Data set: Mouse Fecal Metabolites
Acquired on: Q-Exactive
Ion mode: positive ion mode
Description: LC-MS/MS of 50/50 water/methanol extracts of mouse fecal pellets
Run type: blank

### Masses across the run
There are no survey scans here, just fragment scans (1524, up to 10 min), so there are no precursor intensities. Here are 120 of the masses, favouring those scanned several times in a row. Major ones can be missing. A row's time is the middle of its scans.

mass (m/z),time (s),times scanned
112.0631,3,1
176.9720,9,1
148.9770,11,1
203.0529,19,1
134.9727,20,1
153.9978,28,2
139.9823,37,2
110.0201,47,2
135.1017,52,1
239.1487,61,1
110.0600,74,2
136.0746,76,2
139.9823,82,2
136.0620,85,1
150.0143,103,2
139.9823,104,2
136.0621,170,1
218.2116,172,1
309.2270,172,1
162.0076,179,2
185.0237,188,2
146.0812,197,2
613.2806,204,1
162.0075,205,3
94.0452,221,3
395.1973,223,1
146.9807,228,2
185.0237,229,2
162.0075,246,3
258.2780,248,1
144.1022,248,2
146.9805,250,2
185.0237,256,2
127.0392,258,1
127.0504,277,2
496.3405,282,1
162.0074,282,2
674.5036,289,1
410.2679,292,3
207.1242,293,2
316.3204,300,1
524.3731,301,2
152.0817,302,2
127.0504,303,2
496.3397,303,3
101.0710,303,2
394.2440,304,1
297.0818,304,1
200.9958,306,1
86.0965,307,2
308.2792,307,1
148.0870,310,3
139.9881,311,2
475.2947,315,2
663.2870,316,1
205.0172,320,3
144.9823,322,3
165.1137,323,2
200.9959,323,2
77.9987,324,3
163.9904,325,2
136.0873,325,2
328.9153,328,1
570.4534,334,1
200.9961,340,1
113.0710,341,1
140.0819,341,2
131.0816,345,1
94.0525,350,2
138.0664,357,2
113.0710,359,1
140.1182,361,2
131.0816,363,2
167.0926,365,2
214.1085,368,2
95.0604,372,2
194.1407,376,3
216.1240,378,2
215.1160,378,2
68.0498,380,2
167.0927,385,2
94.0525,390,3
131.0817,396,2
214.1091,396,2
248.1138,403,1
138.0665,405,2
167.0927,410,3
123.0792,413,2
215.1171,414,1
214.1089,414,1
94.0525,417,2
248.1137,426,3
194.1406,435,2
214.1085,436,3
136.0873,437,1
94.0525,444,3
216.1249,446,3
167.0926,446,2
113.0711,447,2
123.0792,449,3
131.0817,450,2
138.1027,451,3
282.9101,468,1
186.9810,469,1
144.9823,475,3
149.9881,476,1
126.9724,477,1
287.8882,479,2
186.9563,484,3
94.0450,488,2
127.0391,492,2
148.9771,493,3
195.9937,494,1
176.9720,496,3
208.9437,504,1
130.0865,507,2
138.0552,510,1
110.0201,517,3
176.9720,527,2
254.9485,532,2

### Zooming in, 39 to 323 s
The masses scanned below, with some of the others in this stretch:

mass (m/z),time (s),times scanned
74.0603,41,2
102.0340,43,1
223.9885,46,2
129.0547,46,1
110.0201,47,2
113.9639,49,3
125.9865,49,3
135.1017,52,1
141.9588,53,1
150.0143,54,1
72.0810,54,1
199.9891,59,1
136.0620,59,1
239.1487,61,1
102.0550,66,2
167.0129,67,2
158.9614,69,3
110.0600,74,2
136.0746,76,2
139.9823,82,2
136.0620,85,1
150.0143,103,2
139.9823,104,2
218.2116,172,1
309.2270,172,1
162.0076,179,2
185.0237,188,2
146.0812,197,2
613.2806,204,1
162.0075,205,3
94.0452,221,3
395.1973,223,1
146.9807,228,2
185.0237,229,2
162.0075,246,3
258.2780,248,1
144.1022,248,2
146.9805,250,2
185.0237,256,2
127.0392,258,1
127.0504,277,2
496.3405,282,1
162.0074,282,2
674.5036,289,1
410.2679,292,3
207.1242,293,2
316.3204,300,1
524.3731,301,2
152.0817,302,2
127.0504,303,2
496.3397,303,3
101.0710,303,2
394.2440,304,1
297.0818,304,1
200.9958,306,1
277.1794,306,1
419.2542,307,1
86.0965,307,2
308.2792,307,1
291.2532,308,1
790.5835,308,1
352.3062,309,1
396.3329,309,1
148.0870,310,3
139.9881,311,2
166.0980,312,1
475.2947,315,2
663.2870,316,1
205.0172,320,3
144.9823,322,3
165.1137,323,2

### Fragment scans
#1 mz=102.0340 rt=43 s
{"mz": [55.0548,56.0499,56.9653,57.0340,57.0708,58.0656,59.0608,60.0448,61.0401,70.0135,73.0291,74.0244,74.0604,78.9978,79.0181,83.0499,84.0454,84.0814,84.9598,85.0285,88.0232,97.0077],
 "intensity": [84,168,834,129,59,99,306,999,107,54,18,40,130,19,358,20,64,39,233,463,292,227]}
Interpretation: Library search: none. No confident formula.

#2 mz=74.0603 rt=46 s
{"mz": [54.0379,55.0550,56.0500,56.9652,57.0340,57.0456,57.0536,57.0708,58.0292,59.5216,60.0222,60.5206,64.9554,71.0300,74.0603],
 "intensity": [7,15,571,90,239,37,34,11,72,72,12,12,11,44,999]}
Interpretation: Ion C3H8NO+, likely [M+H]+ of C3H7NO; structure open. Estimated probability 0.99.
Chance of each structure for C3H7NO [M+H]+:
- Aminoacetone, CC(=O)CN, p=27%
- Propanamide, CCC(N)=O, p=4%
- 3-Aminopropanal, NCCC=O, p=3%
- something else, p=66%
Annotated peaks:
- 56.0500 C3H6N+ (loss of H2O)
- 57.0340 C3H5O+ (loss of NH3)
- 58.0292 C2H4NO+ (loss of CH4)
- 74.0603 precursor

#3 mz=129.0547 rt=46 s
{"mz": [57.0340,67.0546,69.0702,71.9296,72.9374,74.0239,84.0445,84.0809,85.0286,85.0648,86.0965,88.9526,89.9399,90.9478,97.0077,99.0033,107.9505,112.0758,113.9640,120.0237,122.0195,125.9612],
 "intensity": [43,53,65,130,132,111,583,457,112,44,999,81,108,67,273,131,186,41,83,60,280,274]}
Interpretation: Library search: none. No confident formula. Small ions: 74.0239 C2H4NO2+, 69.0702 C5H9+.

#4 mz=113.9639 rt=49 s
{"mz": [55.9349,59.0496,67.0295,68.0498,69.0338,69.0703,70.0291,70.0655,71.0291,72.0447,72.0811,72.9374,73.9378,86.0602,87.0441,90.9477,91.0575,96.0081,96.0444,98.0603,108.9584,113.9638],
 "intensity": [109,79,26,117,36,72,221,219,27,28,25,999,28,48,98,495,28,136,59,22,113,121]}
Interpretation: Likely iron adduct ion: FeC2H4NO+. Estimated probability 0.97.

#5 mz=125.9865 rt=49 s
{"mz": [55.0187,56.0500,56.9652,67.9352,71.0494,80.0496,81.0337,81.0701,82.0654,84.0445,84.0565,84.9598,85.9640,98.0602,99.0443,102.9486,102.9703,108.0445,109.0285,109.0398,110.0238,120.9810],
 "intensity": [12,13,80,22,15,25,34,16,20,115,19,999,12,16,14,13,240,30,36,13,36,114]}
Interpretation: Likely calcium adduct ion: CaC3H4NO2+. Estimated probability 0.65.

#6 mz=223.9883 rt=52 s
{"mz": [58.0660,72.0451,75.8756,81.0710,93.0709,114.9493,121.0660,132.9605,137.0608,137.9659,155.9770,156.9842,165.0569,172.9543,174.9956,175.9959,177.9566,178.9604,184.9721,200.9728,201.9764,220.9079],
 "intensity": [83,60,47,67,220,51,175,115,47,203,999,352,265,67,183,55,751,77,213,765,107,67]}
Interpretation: Likely inorganic or metal-containing ion. Estimated probability 0.80.

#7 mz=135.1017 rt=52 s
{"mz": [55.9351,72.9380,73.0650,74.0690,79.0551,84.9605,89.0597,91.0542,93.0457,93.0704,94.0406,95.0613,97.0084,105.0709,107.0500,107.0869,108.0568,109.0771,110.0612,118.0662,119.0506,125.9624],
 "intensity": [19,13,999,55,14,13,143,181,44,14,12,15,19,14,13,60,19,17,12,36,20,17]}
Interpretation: Likely 2-(2-Ethoxyethoxy)ethanol, CCOCCOCCO (C6H14O3, [M+H]+). This scan alone may not settle the call. Estimated probability 0.78.
Chance of each structure for C6H14O3 [M+H]+:
- 2-(2-Ethoxyethoxy)ethanol, CCOCCOCCO, p=78%
- something else, p=22%
Annotated peaks:
- 73.0650 C4H9O+ (piece *CCOCC)
- 89.0597 C4H9O2+ (loss of C2H6O)

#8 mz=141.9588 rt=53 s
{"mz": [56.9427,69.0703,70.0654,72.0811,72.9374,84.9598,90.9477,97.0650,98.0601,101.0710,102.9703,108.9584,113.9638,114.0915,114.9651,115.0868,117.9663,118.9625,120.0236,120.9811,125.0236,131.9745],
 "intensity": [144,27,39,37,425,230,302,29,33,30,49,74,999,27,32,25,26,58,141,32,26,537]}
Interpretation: Likely inorganic or metal-containing ion. Estimated probability 0.80.

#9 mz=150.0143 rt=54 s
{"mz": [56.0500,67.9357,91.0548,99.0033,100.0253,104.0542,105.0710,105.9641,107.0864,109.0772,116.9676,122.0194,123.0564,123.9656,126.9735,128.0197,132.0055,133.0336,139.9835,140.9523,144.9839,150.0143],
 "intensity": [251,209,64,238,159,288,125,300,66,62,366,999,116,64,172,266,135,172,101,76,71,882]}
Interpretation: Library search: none. No confident formula. Losses from the precursor: CO to 122.0194.

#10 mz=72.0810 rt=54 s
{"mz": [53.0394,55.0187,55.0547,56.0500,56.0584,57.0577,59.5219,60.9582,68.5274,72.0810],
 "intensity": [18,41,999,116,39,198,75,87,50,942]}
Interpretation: Ion C4H10N+, likely [M+H]+ of C4H9N; structure open. Estimated probability 0.90.
Chance of each structure:
- Pyrrolidine, C1CCNC1 as [M+H]+, p=42%
- 1-amino-2-methylpropan-2-ol, CC(C)(O)CN as [M+H-H2O]+, p=5%
- something else, p=53%
Annotated peaks:
- 55.0547 C4H7+ (loss of NH3)
- 56.0500 C3H6N+ (loss of CH4)
- 72.0810 precursor

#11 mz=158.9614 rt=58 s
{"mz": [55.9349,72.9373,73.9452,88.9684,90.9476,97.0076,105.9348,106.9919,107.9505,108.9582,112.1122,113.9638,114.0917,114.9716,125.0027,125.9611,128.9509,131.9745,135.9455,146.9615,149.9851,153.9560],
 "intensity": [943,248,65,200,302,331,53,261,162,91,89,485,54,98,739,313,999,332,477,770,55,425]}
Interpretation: Likely salt cluster ion. Estimated probability 0.80.

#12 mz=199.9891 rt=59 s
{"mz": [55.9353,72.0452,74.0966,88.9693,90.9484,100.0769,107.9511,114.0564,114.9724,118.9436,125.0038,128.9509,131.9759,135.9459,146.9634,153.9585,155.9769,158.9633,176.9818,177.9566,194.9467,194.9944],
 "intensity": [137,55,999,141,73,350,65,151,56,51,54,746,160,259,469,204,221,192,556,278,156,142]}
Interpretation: Likely inorganic or metal-containing ion. Estimated probability 0.80.

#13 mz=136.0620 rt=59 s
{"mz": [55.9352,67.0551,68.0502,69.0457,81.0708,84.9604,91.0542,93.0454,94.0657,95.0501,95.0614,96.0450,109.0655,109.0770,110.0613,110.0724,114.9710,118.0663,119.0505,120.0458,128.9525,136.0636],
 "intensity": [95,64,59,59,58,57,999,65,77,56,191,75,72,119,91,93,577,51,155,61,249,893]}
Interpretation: Tentative composition C5H6N5+. This scan alone may not settle the call. Some main peaks are unassigned, so the spectrum may be mixed.

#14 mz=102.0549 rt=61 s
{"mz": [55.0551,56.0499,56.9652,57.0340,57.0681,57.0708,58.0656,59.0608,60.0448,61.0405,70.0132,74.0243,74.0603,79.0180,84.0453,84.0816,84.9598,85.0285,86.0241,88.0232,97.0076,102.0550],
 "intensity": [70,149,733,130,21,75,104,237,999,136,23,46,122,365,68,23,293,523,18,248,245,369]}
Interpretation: Composition C4H8NO2+; not identified further.

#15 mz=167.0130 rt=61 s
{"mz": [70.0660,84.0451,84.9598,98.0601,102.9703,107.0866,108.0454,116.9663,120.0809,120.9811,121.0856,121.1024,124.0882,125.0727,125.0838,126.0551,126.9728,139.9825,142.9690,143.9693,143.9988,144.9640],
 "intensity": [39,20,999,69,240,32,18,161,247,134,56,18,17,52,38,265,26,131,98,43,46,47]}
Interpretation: Likely inorganic or metal-containing ion. This scan alone may not settle the call. Estimated probability 0.78.

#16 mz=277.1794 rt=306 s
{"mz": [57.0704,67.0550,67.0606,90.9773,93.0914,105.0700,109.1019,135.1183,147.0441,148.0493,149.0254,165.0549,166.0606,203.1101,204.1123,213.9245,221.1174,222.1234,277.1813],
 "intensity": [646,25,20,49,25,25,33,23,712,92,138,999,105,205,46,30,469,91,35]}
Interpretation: Likely 3,5-Di-tert-butyl-4-hydroxycinnamic acid, (E)-, CC(C)(C)c1cc(C=CC(=O)O)cc(C(C)(C)C)c1O (C17H24O3, [M+H]+). Estimated probability 0.71. Likely class: Cinnamic acids and derivatives.
Chance of each structure for C17H24O3 [M+H]+:
- 3,5-Di-tert-butyl-4-hydroxycinnamic acid, (E)-, CC(C)(C)c1cc(C=CC(=O)O)cc(C(C)(C)C)c1O, p=71%
- 6,8-ditert-butyl-2-hydroxy-2,3-dihydrochromen-4-one, CC(C)(C)c1cc2c(c(C(C)(C)C)c1)OC(O)CC2=O, p=4%
- something else, p=25%
Annotated peaks:
- 57.0704 C4H9+ (piece *C(C)(C)C)
- 147.0441 C9H7O2+ coumaroyl acylium
- 165.0549 C9H9O3+ (loss of C8H16)
- 221.1174 C13H17O3+ (piece *c1cc(C=CC(=O)O)cc(C(C)(C)C)c1O)
- 277.1813 precursor

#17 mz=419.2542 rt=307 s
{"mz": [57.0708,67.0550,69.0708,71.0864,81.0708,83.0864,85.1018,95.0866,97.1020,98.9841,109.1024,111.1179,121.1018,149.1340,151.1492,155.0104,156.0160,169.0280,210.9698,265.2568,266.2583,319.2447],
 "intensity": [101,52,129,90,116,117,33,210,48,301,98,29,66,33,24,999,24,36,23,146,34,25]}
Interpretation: [M+H]+ of C21H39O6P; a weak lead is CPA(18:1(9Z)/0:0), CCCCCCCCC=CCCCCCCCC(=O)OCC1COP(=O)(O)O1 or something close to it. Estimated probability 0.50. Likely class: Glycerophospholipids.
Annotated peaks:
- 57.0708 C4H9+
- 67.0550 C5H7+
- 69.0708 C5H9+
- 71.0864 C5H11+
- 81.0708 C6H9+
- 83.0864 C6H11+
- 95.0866 C7H11+
- 97.1020 C7H13+
- 98.9841 H4O4P+
- 109.1024 C8H13+
- 121.1018 C9H13+
- 155.0104 C3H8O5P+

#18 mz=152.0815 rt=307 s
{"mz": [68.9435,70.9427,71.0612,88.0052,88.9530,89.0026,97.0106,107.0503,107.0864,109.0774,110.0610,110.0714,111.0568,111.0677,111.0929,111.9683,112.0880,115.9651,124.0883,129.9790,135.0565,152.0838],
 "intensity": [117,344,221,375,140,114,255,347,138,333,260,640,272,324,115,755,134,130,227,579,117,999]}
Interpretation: Composition C7H10N3O+; not identified further. This scan alone may not settle the call.

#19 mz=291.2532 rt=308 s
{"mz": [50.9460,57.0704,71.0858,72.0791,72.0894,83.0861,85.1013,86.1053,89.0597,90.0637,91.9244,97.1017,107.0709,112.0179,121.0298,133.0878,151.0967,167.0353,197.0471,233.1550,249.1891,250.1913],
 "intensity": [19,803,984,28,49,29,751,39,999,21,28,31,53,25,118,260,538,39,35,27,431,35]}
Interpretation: [M+H]+ of C16H34O4; a weak lead is 2-[2-(2-decoxyethoxy)ethoxy]ethanol, CCCCCCCCCCOCCOCCOCCO or something close to it. Estimated probability 0.52. Likely class: Organooxygen compounds.
Annotated peaks:
- 57.0704 C4H9+
- 71.0858 C5H11+
- 85.1013 C6H13+
- 107.0709 C4H11O3+ (loss of C12H24O)
- 151.0967 C6H15O4+ (loss of C10H20)

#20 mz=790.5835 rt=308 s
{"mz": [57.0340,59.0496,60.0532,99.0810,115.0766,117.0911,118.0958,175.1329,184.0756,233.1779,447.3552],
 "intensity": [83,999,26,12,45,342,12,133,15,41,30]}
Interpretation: Likely CC(O)COC(C)COC(C)COC(C)COC(C)COC(C)COC(C)COC(C)COC(C)COC(C)COC(C)COC(C)COC(C)CO (C39H80O14, [M+NH4]+). Estimated probability 0.77. Likely class: Organooxygen compounds.
Chance of each structure for C39H80O14 [M+NH4]+:
- CC(O)COC(C)COC(C)COC(C)COC(C)COC(C)COC(C)COC(C)COC(C)COC(C)COC(C)COC(C)COC(C)CO, p=77%
- something else, p=23%
Annotated peaks:
- 57.0340 C3H5O+
- 59.0496 C3H7O+
- 115.0766 C6H11O2+
- 117.0911 C6H13O2+
- 175.1329 C9H19O3+

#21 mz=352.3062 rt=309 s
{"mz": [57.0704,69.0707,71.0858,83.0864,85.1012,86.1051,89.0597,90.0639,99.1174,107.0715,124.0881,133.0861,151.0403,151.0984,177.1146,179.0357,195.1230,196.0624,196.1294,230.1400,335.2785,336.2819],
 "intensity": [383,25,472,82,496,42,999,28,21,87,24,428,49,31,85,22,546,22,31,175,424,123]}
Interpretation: [M+NH4]+ of C18H38O5; a weak lead is 2-[2-[2-(2-decoxyethoxy)ethoxy]ethoxy]ethanol, CCCCCCCCCCOCCOCCOCCOCCO or something close to it. Estimated probability 0.60.
Annotated peaks:
- 57.0704 C4H9+
- 71.0858 C5H11+
- 83.0864 C6H11+
- 85.1012 C6H13+
- 107.0715 C4H11O3+
- 195.1230 C8H19O5+ (loss of C10H23N)
- 335.2785 C18H39O5+ (loss of NH3)

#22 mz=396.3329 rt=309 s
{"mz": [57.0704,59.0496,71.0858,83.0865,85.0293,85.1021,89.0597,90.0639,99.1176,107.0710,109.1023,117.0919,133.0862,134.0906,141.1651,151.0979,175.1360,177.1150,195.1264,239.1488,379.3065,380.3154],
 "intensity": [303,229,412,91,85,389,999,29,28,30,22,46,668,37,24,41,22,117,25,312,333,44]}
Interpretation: [M+NH4]+ of C20H42O6; a weak lead is 2-[2-[2-[2-(2-decoxyethoxy)ethoxy]ethoxy]ethoxy]ethanol, CCCCCCCCCCOCCOCCOCCOCCOCCO or something close to it. Estimated probability 0.52. Likely class: Organooxygen compounds.
Annotated peaks:
- 57.0704 C4H9+
- 59.0496 C3H7O+
- 71.0858 C5H11+
- 83.0865 C6H11+
- 85.0293 C4H5O2+
- 85.1021 C6H13+
- 89.0597 C4H9O2+
- 117.0919 C6H13O2+
- 133.0862 C6H13O3+
- 151.0979 C6H15O4+
- 239.1488 C10H23O6+ (loss of C10H23N)
- 379.3065 C20H43O6+ (loss of NH3)

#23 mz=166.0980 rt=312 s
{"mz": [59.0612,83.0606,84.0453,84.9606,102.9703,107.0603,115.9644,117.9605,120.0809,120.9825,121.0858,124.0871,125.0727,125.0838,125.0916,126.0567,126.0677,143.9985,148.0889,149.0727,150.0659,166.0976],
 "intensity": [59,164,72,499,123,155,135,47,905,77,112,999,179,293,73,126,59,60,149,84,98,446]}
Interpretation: Ion C8H12N3O+, likely [M+H]+ of C8H11N3O; structure open. Estimated probability 0.71.
Annotated peaks:
- 59.0612 C2H7N2+ (loss of C6H5NO)
- 83.0606 C4H7N2+ (loss of C4H5NO)
- 84.0453 C4H6NO+ (loss of C4H6N2)
- 107.0603 C6H7N2+ (loss of C2H5NO)
- 124.0871 C6H10N3+ (loss of C2H2O)
- 125.0727 C6H9N2O+ (loss of C2H3N)
- 126.0677 C5H8N3O+ (loss of C3H4)
- 148.0889 C8H10N3+ (loss of H2O)
- 149.0727 C8H9N2O+ (loss of NH3)
- 150.0659 C7H8N3O+ (loss of CH4)
- 166.0976 precursor

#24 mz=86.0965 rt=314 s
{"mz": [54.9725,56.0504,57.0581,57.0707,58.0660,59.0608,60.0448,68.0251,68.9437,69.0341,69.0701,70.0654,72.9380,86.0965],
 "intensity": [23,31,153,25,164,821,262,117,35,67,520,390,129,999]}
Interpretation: Ion C5H12N+, likely [M+H]+ of C5H11N; structure open.

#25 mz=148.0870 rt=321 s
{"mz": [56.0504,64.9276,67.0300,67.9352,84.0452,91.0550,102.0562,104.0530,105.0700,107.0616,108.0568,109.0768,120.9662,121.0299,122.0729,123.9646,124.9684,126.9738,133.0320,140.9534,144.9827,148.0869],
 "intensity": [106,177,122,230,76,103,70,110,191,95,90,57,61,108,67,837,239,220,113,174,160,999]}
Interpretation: Tentative composition C8H10N3+. This scan alone may not settle the call. Some main peaks are unassigned, so the spectrum may be mixed.

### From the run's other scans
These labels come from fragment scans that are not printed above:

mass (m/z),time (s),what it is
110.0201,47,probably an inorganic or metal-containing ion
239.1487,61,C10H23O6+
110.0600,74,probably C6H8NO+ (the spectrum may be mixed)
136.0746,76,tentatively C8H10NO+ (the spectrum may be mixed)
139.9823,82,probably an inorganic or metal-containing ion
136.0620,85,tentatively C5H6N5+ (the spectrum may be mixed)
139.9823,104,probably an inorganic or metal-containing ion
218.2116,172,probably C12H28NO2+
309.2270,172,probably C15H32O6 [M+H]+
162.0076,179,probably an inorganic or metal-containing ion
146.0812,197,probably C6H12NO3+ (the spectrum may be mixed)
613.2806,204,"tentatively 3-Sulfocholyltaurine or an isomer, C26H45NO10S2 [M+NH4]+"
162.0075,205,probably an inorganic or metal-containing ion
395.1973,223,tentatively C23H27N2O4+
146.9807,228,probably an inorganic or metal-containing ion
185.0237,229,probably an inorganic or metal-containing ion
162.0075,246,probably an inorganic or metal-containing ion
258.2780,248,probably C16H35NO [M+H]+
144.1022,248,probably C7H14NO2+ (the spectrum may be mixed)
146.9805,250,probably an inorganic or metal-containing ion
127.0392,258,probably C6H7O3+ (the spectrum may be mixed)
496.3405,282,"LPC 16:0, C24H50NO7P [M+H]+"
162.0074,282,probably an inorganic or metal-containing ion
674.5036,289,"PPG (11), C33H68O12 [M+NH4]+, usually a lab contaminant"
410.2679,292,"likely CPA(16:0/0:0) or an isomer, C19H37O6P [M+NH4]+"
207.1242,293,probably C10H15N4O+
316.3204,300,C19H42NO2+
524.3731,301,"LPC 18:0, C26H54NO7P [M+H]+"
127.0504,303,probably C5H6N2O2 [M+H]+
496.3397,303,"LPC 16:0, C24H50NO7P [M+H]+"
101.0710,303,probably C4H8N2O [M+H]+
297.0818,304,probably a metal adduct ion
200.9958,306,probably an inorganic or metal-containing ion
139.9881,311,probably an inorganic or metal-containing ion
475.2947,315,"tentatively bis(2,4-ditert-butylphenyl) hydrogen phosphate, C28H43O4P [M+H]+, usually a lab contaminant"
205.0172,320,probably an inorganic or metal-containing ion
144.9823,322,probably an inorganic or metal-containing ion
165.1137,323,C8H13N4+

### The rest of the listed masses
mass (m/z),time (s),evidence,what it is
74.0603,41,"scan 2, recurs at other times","probably C3H7NO [M+H]+ (perhaps background, or a peak's tail)"
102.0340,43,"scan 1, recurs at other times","unknown (perhaps background, or a peak's tail)"
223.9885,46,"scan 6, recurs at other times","probably an inorganic or metal-containing ion (perhaps background, or a peak's tail)"
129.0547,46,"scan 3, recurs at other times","unknown (perhaps background, or a peak's tail)"
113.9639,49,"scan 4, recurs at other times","probably an iron adduct ion (perhaps background, or a peak's tail)"
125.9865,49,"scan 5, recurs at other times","probably a calcium adduct ion (perhaps background, or a peak's tail)"
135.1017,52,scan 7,"likely 2-(2-Ethoxyethoxy)ethanol, C6H14O3 [M+H]+, usually a lab contaminant"
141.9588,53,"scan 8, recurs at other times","probably an inorganic or metal-containing ion (perhaps background, or a peak's tail)"
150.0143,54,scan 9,unknown
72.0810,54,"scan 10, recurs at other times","probably C4H9N [M+H]+ (perhaps background, or a peak's tail)"
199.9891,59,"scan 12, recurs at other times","probably an inorganic or metal-containing ion (perhaps background, or a peak's tail)"
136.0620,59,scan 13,tentatively C5H6N5+ (the spectrum may be mixed)
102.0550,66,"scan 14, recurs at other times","probably C4H8NO2+ (perhaps background, or a peak's tail)"
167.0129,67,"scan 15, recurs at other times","probably an inorganic or metal-containing ion (perhaps background, or a peak's tail)"
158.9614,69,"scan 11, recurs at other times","probably a salt cluster ion (perhaps background, or a peak's tail)"
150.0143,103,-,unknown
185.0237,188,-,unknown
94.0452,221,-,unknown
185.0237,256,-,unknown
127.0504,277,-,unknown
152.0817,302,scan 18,probably C7H10N3O+
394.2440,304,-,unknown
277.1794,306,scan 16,"likely 3,5-Di-tert-butyl-4-hydroxycinnamic acid, (E)-, C17H24O3 [M+H]+, usually a lab contaminant"
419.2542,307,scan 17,"tentatively CPA(18:1(9Z)/0:0) or an isomer, C21H39O6P [M+H]+"
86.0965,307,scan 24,probably C5H11N [M+H]+
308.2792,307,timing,"probably [M+NH4]+ of the molecule that gives 291.2532 (tentatively 2-[2-(2-decoxyethoxy)ethoxy]ethanol or an isomer), usually a lab contaminant"
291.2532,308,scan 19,"tentatively 2-[2-(2-decoxyethoxy)ethoxy]ethanol or an isomer, C16H34O4 [M+H]+, usually a lab contaminant"
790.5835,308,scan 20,"likely CC(O)COC(C)COC(C)COC(C)COC(C)COC(C)COC(C)COC(C)COC(C)COC(C)COC(C)COC(C)COC(C)CO, C39H80O14 [M+NH4]+, usually a lab contaminant"
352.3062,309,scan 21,"tentatively 2-[2-[2-(2-decoxyethoxy)ethoxy]ethoxy]ethanol or an isomer, C18H38O5 [M+NH4]+, usually a lab contaminant"
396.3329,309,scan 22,"tentatively 2-[2-[2-[2-(2-decoxyethoxy)ethoxy]ethoxy]ethoxy]ethanol or an isomer, C20H42O6 [M+NH4]+, usually a lab contaminant"
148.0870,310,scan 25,tentatively C8H10N3+ (the spectrum may be mixed)
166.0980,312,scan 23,probably C8H11N3O [M+H]+
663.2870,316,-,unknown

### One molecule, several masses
- At 308 s, 2 masses probably come from one molecule, tentatively 2-[2-(2-decoxyethoxy)ethoxy]ethanol or an isomer (C16H34O4), usually a lab contaminant: 291.2532 [M+H]+ and 308.2792 [M+NH4]+.